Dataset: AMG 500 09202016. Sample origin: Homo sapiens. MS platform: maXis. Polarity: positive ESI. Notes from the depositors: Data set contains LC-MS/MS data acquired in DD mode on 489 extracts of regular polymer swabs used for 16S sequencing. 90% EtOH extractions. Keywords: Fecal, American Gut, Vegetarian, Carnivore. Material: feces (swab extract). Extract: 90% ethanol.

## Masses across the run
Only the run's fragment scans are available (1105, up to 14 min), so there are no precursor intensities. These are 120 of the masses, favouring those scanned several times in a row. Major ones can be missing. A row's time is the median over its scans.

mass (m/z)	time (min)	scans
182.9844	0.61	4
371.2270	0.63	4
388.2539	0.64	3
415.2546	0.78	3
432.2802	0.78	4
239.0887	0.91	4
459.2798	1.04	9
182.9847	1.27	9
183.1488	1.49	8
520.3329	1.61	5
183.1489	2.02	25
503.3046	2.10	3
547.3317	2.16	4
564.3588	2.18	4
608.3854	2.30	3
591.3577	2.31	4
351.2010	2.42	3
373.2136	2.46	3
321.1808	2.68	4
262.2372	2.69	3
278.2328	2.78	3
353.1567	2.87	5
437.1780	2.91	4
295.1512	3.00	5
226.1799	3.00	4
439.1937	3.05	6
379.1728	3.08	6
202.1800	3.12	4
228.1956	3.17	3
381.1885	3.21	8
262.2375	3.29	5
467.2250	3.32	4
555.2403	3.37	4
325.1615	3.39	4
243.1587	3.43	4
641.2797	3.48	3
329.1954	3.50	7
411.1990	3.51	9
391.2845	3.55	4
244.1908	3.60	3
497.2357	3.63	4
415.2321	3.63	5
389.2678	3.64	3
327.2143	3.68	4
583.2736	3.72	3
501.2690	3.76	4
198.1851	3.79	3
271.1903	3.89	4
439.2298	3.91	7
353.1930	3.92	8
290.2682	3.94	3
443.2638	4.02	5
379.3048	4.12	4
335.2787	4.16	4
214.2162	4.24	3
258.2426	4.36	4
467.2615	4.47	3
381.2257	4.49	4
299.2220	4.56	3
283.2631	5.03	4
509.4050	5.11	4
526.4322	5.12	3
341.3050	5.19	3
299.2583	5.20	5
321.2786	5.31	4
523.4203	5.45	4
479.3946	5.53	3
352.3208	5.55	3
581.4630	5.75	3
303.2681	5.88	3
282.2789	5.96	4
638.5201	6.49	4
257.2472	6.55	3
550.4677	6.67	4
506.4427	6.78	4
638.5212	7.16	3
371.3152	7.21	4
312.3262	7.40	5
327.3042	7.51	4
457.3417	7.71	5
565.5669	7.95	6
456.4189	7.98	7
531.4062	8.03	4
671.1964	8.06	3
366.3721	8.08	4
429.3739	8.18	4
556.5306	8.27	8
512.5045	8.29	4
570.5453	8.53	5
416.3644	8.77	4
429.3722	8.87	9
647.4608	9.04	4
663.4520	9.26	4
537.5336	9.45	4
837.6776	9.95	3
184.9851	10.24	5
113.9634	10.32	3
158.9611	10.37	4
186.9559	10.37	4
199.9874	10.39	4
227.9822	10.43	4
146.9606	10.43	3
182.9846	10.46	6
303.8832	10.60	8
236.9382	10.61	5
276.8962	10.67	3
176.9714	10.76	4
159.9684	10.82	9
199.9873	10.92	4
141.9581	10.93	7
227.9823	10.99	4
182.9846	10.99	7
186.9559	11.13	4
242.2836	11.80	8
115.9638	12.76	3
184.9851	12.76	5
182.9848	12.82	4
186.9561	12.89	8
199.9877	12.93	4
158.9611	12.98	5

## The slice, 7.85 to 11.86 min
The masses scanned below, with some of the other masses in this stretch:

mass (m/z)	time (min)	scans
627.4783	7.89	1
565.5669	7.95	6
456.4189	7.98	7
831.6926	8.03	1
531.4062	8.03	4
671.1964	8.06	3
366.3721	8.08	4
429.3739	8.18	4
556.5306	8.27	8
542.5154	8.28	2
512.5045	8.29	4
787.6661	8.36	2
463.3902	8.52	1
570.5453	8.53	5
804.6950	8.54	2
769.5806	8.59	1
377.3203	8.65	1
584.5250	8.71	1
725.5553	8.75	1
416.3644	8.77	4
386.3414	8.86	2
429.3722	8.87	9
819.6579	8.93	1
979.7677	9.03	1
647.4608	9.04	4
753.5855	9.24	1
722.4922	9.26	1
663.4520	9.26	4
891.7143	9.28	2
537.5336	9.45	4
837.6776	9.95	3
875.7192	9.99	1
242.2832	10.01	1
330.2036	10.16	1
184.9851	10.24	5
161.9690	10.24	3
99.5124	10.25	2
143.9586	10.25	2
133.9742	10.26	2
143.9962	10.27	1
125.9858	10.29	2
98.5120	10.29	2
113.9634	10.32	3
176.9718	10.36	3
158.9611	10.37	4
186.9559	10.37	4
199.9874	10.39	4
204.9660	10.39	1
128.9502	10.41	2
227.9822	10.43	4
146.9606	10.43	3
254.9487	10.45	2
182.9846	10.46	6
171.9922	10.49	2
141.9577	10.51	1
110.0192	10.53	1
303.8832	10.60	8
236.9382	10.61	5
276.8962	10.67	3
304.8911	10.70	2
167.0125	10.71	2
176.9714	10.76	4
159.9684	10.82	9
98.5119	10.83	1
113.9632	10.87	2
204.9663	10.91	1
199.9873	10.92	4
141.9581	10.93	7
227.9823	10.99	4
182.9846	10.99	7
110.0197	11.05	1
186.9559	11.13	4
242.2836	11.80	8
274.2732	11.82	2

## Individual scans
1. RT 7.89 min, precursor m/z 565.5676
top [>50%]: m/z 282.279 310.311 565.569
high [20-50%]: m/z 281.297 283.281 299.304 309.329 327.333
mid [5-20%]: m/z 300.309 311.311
[M+H]+ of C36H72N2O2; probably N-[2-(hexadecanoylamino)ethyl]octadecanamide, CCCCCCCCCCCCCCCCCC(=O)NCCNC(=O)CCCCCCCCCCCCCCC or a near isomer. Confidence 0.73. Likely class: Fatty Acyls. This scan alone may not settle the call.
Annotated peaks:
565.569 = C36H73N2O2+ precursor
310.311 = C20H40NO+
299.304 = C18H39N2O+
282.279 = C18H36NO+

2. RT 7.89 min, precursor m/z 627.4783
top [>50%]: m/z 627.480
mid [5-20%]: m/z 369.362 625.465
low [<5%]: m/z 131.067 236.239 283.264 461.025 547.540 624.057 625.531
Ion formula probably C34H68NaO8+. Another ion of the same compound would help confirm this.

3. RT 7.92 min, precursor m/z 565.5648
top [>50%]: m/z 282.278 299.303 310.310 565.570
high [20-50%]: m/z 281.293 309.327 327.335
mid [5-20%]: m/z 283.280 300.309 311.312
[M+H]+ of C36H72N2O2; probably N-[2-(hexadecanoylamino)ethyl]octadecanamide, CCCCCCCCCCCCCCCCCC(=O)NCCNC(=O)CCCCCCCCCCCCCCC or a near isomer. Confidence 0.73. Likely class: Fatty Acyls. This scan alone may not settle the call.
Annotated peaks:
565.570 = C36H73N2O2+ precursor
327.335 = C20H43N2O+
310.310 = C20H40NO+
309.327 = C20H41N2+
282.278 = C18H36NO+

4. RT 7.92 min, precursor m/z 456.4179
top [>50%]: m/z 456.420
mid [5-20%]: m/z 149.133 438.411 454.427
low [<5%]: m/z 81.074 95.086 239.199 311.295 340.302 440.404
Ion formula probably C31H54NO+. This scan alone may not settle the call.

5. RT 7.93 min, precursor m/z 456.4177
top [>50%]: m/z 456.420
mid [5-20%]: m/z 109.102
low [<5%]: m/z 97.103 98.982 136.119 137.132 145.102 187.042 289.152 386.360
Ion formula probably C31H54NO+. This scan alone may not settle the call.

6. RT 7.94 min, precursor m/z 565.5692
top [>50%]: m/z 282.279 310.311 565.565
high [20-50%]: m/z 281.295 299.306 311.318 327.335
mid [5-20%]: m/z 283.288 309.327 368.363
[M+H]+ of C36H72N2O2; probably N-[2-(hexadecanoylamino)ethyl]octadecanamide, CCCCCCCCCCCCCCCCCC(=O)NCCNC(=O)CCCCCCCCCCCCCCC or a near isomer. Confidence 0.72.
Annotated peaks:
565.565 = C36H73N2O2+ precursor
327.335 = C20H43N2O+
310.311 = C20H40NO+
309.327 = C20H41N2+
299.306 = C18H39N2O+
282.279 = C18H36NO+
281.295 = C18H37N2+

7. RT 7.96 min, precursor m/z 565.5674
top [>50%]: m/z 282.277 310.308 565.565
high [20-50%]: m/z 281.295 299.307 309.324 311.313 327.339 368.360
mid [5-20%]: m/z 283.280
[M+H]+ of C36H72N2O2; probably N-[2-(hexadecanoylamino)ethyl]octadecanamide, CCCCCCCCCCCCCCCCCC(=O)NCCNC(=O)CCCCCCCCCCCCCCC or a near isomer. Confidence 0.73. Likely class: Fatty Acyls. This scan alone may not settle the call.
Annotated peaks:
565.565 = C36H73N2O2+ precursor
310.308 = C20H40NO+
299.307 = C18H39N2O+
282.277 = C18H36NO+
281.295 = C18H37N2+

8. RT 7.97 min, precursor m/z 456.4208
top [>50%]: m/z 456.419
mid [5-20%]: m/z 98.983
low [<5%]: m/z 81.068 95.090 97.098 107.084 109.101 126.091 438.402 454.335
Ion formula probably C31H54NO+. This scan alone may not settle the call.

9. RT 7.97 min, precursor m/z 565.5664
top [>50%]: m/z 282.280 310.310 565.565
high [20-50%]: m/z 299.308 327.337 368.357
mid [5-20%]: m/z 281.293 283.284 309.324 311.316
[M+H]+ of C36H72N2O2; probably N-[2-(hexadecanoylamino)ethyl]octadecanamide, CCCCCCCCCCCCCCCCCC(=O)NCCNC(=O)CCCCCCCCCCCCCCC or a near isomer. Confidence 0.73. Likely class: Fatty Acyls. This scan alone may not settle the call.
Annotated peaks:
565.565 = C36H73N2O2+ precursor
327.337 = C20H43N2O+
310.310 = C20H40NO+
282.280 = C18H36NO+
281.293 = C18H37N2+

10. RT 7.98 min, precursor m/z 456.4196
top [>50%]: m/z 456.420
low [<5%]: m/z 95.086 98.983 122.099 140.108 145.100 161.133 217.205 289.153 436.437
Ion formula probably C31H54NO+. This scan alone may not settle the call.

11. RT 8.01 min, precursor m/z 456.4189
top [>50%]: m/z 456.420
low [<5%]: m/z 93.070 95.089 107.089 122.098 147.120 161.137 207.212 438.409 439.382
Ion formula probably C31H54NO+.

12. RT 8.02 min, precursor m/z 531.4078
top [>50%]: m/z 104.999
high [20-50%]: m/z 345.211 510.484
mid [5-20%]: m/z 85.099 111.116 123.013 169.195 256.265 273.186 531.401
[M+H]+ of C30H58O5S; probably CCCCCCCCCCCCOC(=O)CCSCCC(=O)OCCCCCCC(O)CCCCC or a near isomer. Confidence 0.75. Likely class: Carboxylic acids and derivatives.
Annotated peaks:
345.211 = C18H33O4S+ (loss of C12H26O)
273.186 = C18H25O2+
169.195 = C12H25+
111.116 = C8H15+
104.999 = C3H5O2S+
Ranked candidates for C30H58O5S [M+H]+:
15% CCCCCCCCCCCCOC(=O)CCSCCC(=O)OCCCCCCC(O)CCCCC
14% Didodecyl 3,3'-sulphinylbispropionate, CCCCCCCCCCCCOC(=O)CC[S+]([O-])CCC(=O)OCCCCCCCCCCCC
71% none of these

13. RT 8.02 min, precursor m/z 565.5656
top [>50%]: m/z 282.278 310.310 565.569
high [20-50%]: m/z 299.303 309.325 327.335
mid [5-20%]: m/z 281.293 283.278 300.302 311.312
[M+H]+ of C36H72N2O2; probably N-[2-(hexadecanoylamino)ethyl]octadecanamide, CCCCCCCCCCCCCCCCCC(=O)NCCNC(=O)CCCCCCCCCCCCCCC or a near isomer. Confidence 0.71.
Annotated peaks:
565.569 = C36H73N2O2+ precursor
327.335 = C20H43N2O+
310.310 = C20H40NO+
309.325 = C20H41N2+
282.278 = C18H36NO+
281.293 = C18H37N2+

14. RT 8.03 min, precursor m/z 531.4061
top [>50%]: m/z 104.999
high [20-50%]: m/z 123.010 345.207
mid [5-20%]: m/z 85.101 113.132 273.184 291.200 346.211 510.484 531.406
[M+H]+ of C30H58O5S; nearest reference CCCCCCCCCCCCOC(=O)CCSCCC(=O)OCCCCCCC(O)CCCCC, or a close isomer. The spectrum does not place double bonds or branches. Class: Organic acids and derivatives / Carboxylic acids and derivatives.
Annotated peaks:
531.406 = C30H59O5S+ precursor
345.207 = C18H33O4S+ (loss of C12H26O)
291.200 = C15H31O3S+
273.184 = C18H25O2+
123.010 = C3H7O3S+
113.132 = C8H17+
104.999 = C3H5O2S+
85.101 = C6H13+

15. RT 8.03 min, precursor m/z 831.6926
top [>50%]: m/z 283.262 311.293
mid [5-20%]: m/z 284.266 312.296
Ion formula probably C48H95O10+. Another ion of the same compound would help confirm this. Confidence 0.77.
Annotated peaks:
311.293 = C20H39O2+
283.262 = C18H35O2+

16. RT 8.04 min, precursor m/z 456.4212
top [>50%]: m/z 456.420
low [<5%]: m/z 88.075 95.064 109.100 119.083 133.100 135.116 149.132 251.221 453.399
Ion formula probably C31H54NO+. This scan alone may not settle the call.

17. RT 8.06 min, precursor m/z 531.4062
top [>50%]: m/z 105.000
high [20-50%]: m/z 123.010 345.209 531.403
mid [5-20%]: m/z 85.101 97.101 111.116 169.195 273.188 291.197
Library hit: CCCCCCCCCCCCOC(=O)CCSCCC(=O)OCCCCCCC(O)CCCCC; C30H58O5S; [M+H]+. Chain isomers are possible. Compound class: Organic acids and derivatives > Carboxylic acids and derivatives.
Annotated peaks:
531.403 = C30H59O5S+ precursor
345.209 = C18H33O4S+ (loss of C12H26O)
273.188 = C15H29O2S+
169.195 = C12H25+
123.010 = C3H7O3S+
111.116 = C8H15+
105.000 = C3H5O2S+
97.101 = C7H13+
85.101 = C6H13+

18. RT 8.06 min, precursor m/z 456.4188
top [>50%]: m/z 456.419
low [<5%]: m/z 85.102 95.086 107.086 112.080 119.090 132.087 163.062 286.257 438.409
Ion formula probably C31H54NO+. This scan alone may not settle the call.

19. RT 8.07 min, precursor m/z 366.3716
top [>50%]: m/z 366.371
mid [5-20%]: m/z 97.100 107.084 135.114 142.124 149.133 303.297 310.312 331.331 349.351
The ion is C24H48NO+. This scan alone may not settle the call.

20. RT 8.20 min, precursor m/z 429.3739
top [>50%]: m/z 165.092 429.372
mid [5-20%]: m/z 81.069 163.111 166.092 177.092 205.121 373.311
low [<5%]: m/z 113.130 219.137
The ion is C29H49O2+. Confidence 0.98. Likely class: Prenol lipids.
Annotated peaks:
429.372 = C29H49O2+ precursor
373.311 = C25H41O2+ (loss of C4H8)
219.137 = C14H19O2+
205.121 = C13H17O2+
177.092 = C11H13O2+
165.092 = C10H13O2+
163.111 = C11H15O+
81.069 = C6H9+

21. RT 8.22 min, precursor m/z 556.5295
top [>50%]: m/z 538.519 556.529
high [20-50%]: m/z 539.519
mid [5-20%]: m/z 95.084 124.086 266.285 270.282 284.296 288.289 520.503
C34H70NO4+; most likely C34H69NO4 as [M+H]+. No structure assigned. Confidence 0.93. Likely class: Sphingolipids.
Annotated peaks:
556.529 = C34H70NO4+ precursor
538.519 = C34H68NO3+ (loss of H2O)
288.289 = C17H38NO2+
284.296 = C18H38NO+
266.285 = C18H36N+
95.084 = C7H11+

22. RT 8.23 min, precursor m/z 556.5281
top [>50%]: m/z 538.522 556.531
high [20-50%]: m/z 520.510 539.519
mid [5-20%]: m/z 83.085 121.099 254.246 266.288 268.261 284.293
C34H70NO4+; most likely C34H69NO4 as [M+H]+. No structure assigned. Confidence 0.97. Likely class: Sphingolipids.
Annotated peaks:
556.531 = C34H70NO4+ precursor
538.522 = C34H68NO3+ (loss of H2O)
520.510 = C34H66NO2+ (loss of 2 H2O)
284.293 = C18H38NO+
254.246 = C16H32NO+
83.085 = C6H11+

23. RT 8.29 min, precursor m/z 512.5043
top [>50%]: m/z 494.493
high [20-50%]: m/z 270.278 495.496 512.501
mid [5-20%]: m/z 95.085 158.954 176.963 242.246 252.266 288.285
C32H66NO3+; most likely C32H65NO3 as [M+H]+. No structure assigned. This scan alone may not settle the call. Confidence 0.92.
Annotated peaks:
512.501 = C32H66NO3+ precursor
494.493 = C32H64NO2+ (loss of H2O)
270.278 = C17H36NO+
95.085 = C7H11+

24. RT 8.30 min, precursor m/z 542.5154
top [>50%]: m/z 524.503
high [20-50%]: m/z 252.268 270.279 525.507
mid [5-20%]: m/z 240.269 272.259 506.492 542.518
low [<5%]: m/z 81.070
C33H68NO4+; most likely C33H67NO4 as [M+H]+. No structure assigned. Confidence 1.00. Likely class: Sphingolipids.
Annotated peaks:
542.518 = C33H68NO4+ precursor
524.503 = C33H66NO3+ (loss of H2O)
506.492 = C33H64NO2+ (loss of 2 H2O)
272.259 = C16H34NO2+
270.279 = C17H36NO+
252.268 = C17H34N+
240.269 = C16H34N+
81.070 = C6H9+

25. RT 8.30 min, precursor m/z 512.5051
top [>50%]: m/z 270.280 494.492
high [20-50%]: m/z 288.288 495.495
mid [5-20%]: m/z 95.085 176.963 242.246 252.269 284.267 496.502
C32H66NO3+; most likely C32H65NO3 as [M+H]+. No structure assigned. Confidence 0.96. Likely class: Sphingolipids.
Annotated peaks:
494.492 = C32H64NO2+ (loss of H2O)
288.288 = C17H38NO2+
270.280 = C17H36NO+
252.269 = C17H34N+
242.246 = C15H32NO+
95.085 = C7H11+

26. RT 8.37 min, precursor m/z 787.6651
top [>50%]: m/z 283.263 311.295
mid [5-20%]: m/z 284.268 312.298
[M+H]+ of C46H90O9; a weak lead is CCCCCCCCCCCCCCCCCC(=O)OCCOCCOCCOCCOCCOCCOC(=O)CCCCCCCCCCCCCCC or something close to it. Confidence 0.65.
Annotated peaks:
311.295 = C20H39O2+
283.263 = C18H35O2+

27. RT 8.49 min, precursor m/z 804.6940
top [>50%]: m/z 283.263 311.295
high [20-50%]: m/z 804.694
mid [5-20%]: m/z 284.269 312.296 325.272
[M+NH4]+ of C46H90O9; probably CCCCCCCCCCCCCCCCCC(=O)OCCOCCOCCOCCOCCOCCOC(=O)CCCCCCCCCCCCCCC or a near isomer. Confidence 0.73.
Annotated peaks:
804.694 = C46H94NO9+ precursor
325.272 = C20H37O3+
311.295 = C20H39O2+
283.263 = C18H35O2+

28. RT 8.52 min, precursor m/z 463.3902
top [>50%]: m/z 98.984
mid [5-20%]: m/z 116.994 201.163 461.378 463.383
Ion formula probably C26H56O4P+. This scan alone may not settle the call. Confidence 0.71.
Annotated peaks:
201.163 = C15H21+
98.984 = H4O4P+

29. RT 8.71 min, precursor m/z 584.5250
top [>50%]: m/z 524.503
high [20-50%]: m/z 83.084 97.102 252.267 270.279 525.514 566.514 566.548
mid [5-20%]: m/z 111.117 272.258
C35H70NO5+; most likely C35H69NO5 as [M+H]+. No structure assigned. Confidence 0.93.
Annotated peaks:
566.514 = C35H68NO4+ (loss of H2O)
524.503 = C33H66NO3+ (loss of C2H4O2)
272.258 = C16H34NO2+
270.279 = C17H36NO+
252.267 = C17H34N+
111.117 = C8H15+
97.102 = C7H13+
83.084 = C6H11+

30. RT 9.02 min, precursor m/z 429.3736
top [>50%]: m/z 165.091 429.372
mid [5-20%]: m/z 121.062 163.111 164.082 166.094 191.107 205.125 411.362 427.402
The ion is C29H49O2+. Confidence 0.99.
Annotated peaks:
429.372 = C29H49O2+ precursor
411.362 = C29H47O+ (loss of H2O)
191.107 = C12H15O2+
165.091 = C10H13O2+
164.082 = C10H12O2+•
163.111 = C11H15O+

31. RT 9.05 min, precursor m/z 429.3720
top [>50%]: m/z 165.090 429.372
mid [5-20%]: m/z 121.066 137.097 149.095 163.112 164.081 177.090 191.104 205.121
The ion is C29H49O2+. Confidence 0.96. Likely class: Prenol lipids.
Annotated peaks:
429.372 = C29H49O2+ precursor
205.121 = C13H17O2+
177.090 = C11H13O2+
165.090 = C10H13O2+
163.112 = C11H15O+
137.097 = C9H13O+
121.066 = C8H9O+

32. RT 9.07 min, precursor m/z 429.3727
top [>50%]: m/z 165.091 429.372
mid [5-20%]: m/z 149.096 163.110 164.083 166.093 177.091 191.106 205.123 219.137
The ion is C29H49O2+. Confidence 0.96. Likely class: Prenol lipids.
Annotated peaks:
429.372 = C29H49O2+ precursor
219.137 = C14H19O2+
205.123 = C13H17O2+
191.106 = C12H15O2+
177.091 = C11H13O2+
165.091 = C10H13O2+
164.083 = C10H12O2+•
163.110 = C11H15O+
149.096 = C10H13O+

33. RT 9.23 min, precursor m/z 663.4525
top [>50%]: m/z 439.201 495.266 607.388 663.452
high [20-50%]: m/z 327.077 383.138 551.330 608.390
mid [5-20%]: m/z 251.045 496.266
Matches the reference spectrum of Tris(2,4-di-tert-butylphenyl)phosphate. Formula C42H63O4P, ion [M+H]+, structure CC(C)(C)c1ccc(OP(=O)(Oc2ccc(C(C)(C)C)cc2C(C)(C)C)Oc2ccc(C(C)(C)C)cc2C(C)(C)C)c(C(C)(C)C)c1. Isomers are not excluded. Belongs to Organic acids and derivatives / Organic phosphoric acids and derivatives.
Annotated peaks:
663.452 = C42H64O4P+ precursor
607.388 = C38H56O4P+ (loss of C4H8)
551.330 = C34H48O4P+ (loss of C8H16)
495.266 = C30H40O4P+ (loss of C12H24)
439.201 = C26H32O4P+
383.138 = C22H24O4P+
327.077 = C18H16O4P+

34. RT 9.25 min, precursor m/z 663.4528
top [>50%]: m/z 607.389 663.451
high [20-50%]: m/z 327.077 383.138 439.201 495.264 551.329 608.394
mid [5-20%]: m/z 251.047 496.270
Neutral formula C42H63O4P ([M+H]+); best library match Tris(2,4-di-tert-butylphenyl)phosphate, SMILES CC(C)(C)c1ccc(OP(=O)(Oc2ccc(C(C)(C)C)cc2C(C)(C)C)Oc2ccc(C(C)(C)C)cc2C(C)(C)C)c(C(C)(C)C)c1. Regioisomers cannot be ruled out by MS2. (Organic acids and derivatives > Organic phosphoric acids and derivatives).
Annotated peaks:
607.389 = C38H56O4P+ (loss of C4H8)
551.329 = C34H48O4P+ (loss of C8H16)
495.264 = C30H40O4P+ (loss of C12H24)
439.201 = C26H32O4P+
383.138 = C22H24O4P+
327.077 = C18H16O4P+

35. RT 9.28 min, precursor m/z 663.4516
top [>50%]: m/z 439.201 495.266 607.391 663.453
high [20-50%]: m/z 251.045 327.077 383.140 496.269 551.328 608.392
C42H63O4P, seen as [M+H]+. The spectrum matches Tris(2,4-di-tert-butylphenyl)phosphate, CC(C)(C)c1ccc(OP(=O)(Oc2ccc(C(C)(C)C)cc2C(C)(C)C)Oc2ccc(C(C)(C)C)cc2C(C)(C)C)c(C(C)(C)C)c1 (MSI level 2). (Organic phosphoric acids and derivatives).
Annotated peaks:
663.453 = C42H64O4P+ precursor
607.391 = C38H56O4P+ (loss of C4H8)
551.328 = C34H48O4P+ (loss of C8H16)
495.266 = C30H40O4P+ (loss of C12H24)
439.201 = C26H32O4P+
383.140 = C22H24O4P+
327.077 = C18H16O4P+

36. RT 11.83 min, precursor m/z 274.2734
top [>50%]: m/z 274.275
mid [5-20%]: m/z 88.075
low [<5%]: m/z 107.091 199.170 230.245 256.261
C16H36NO2+; most likely C16H35NO2 as [M+H]+. No structure assigned. Confidence 0.96.
Annotated peaks:
274.275 = C16H36NO2+ precursor
88.075 = C4H10NO+ (loss of C12H26O)
Ranked candidates:
43% Lauryldiethanolamine, CCCCCCCCCCCCN(CCO)CCO as [M+H]+
6% Palmitic acid, CCCCCCCCCCCCCCCC(=O)O as [M+NH4]+
51% none of these

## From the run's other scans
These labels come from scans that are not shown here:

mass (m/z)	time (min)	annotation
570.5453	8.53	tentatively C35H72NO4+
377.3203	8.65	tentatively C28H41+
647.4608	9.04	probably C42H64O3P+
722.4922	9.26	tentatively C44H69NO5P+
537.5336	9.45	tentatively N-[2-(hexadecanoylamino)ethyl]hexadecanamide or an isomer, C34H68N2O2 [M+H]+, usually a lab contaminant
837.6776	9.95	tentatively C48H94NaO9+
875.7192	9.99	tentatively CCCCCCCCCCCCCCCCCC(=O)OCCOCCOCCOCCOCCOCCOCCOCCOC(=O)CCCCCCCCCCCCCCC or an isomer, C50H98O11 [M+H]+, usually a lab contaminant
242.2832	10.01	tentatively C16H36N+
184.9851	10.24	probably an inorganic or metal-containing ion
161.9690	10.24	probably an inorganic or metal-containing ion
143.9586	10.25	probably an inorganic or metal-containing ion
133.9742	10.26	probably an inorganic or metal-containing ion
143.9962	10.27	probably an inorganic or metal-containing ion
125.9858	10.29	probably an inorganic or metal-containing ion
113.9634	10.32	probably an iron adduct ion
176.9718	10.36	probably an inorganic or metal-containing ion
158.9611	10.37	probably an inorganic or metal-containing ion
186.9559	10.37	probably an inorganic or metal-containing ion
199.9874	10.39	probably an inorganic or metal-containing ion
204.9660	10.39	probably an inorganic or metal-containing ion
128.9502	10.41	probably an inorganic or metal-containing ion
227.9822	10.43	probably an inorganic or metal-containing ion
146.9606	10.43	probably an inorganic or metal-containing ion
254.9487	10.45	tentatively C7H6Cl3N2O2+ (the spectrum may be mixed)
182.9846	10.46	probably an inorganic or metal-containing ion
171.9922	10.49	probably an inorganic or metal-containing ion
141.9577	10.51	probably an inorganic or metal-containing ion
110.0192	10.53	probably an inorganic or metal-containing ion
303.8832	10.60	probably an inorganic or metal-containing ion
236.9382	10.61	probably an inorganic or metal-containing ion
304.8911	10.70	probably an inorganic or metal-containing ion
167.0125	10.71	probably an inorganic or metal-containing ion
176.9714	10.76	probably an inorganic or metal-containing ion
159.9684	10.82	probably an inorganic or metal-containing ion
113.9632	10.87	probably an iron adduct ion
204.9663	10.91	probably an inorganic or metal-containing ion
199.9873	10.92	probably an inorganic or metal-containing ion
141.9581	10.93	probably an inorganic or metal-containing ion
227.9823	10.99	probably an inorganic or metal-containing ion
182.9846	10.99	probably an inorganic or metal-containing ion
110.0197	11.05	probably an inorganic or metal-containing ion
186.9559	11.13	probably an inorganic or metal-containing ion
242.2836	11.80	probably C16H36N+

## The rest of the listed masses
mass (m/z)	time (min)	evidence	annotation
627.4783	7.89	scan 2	tentatively C34H68NaO8+
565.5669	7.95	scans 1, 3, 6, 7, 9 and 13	likely N-[2-(hexadecanoylamino)ethyl]octadecanamide or an isomer, C36H72N2O2 [M+H]+, usually a lab contaminant
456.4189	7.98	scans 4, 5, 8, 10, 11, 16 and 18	tentatively C31H54NO+
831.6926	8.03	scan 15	tentatively C48H95O10+
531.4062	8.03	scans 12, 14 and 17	likely CCCCCCCCCCCCOC(=O)CCSCCC(=O)OCCCCCCC(O)CCCCC or an isomer, C30H58O5S [M+H]+, usually a lab contaminant
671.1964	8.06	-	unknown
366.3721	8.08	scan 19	probably C24H48NO+
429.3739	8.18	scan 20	C29H49O2+
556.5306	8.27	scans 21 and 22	probably C34H69NO4 [M+H]+
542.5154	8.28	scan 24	probably C33H67NO4 [M+H]+
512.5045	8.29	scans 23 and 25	probably C32H65NO3 [M+H]+
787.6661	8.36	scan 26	tentatively CCCCCCCCCCCCCCCCCC(=O)OCCOCCOCCOCCOCCOCCOC(=O)CCCCCCCCCCCCCCC or an isomer, C46H90O9 [M+H]+, usually a lab contaminant
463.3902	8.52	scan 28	tentatively C26H56O4P+
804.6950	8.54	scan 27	likely CCCCCCCCCCCCCCCCCC(=O)OCCOCCOCCOCCOCCOCCOC(=O)CCCCCCCCCCCCCCC or an isomer, C46H90O9 [M+NH4]+, usually a lab contaminant
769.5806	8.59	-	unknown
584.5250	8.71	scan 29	probably C35H69NO5 [M+H]+
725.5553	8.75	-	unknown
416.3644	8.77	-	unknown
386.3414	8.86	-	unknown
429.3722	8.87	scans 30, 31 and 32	C29H49O2+
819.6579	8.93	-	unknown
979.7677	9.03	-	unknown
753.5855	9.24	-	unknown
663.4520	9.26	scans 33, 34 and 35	putatively Tris(2,4-di-tert-butylphenyl)phosphate, C42H63O4P [M+H]+, usually a lab contaminant
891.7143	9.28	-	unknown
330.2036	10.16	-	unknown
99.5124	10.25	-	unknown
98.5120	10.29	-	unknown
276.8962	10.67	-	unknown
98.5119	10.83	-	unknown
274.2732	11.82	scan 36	probably C16H35NO2 [M+H]+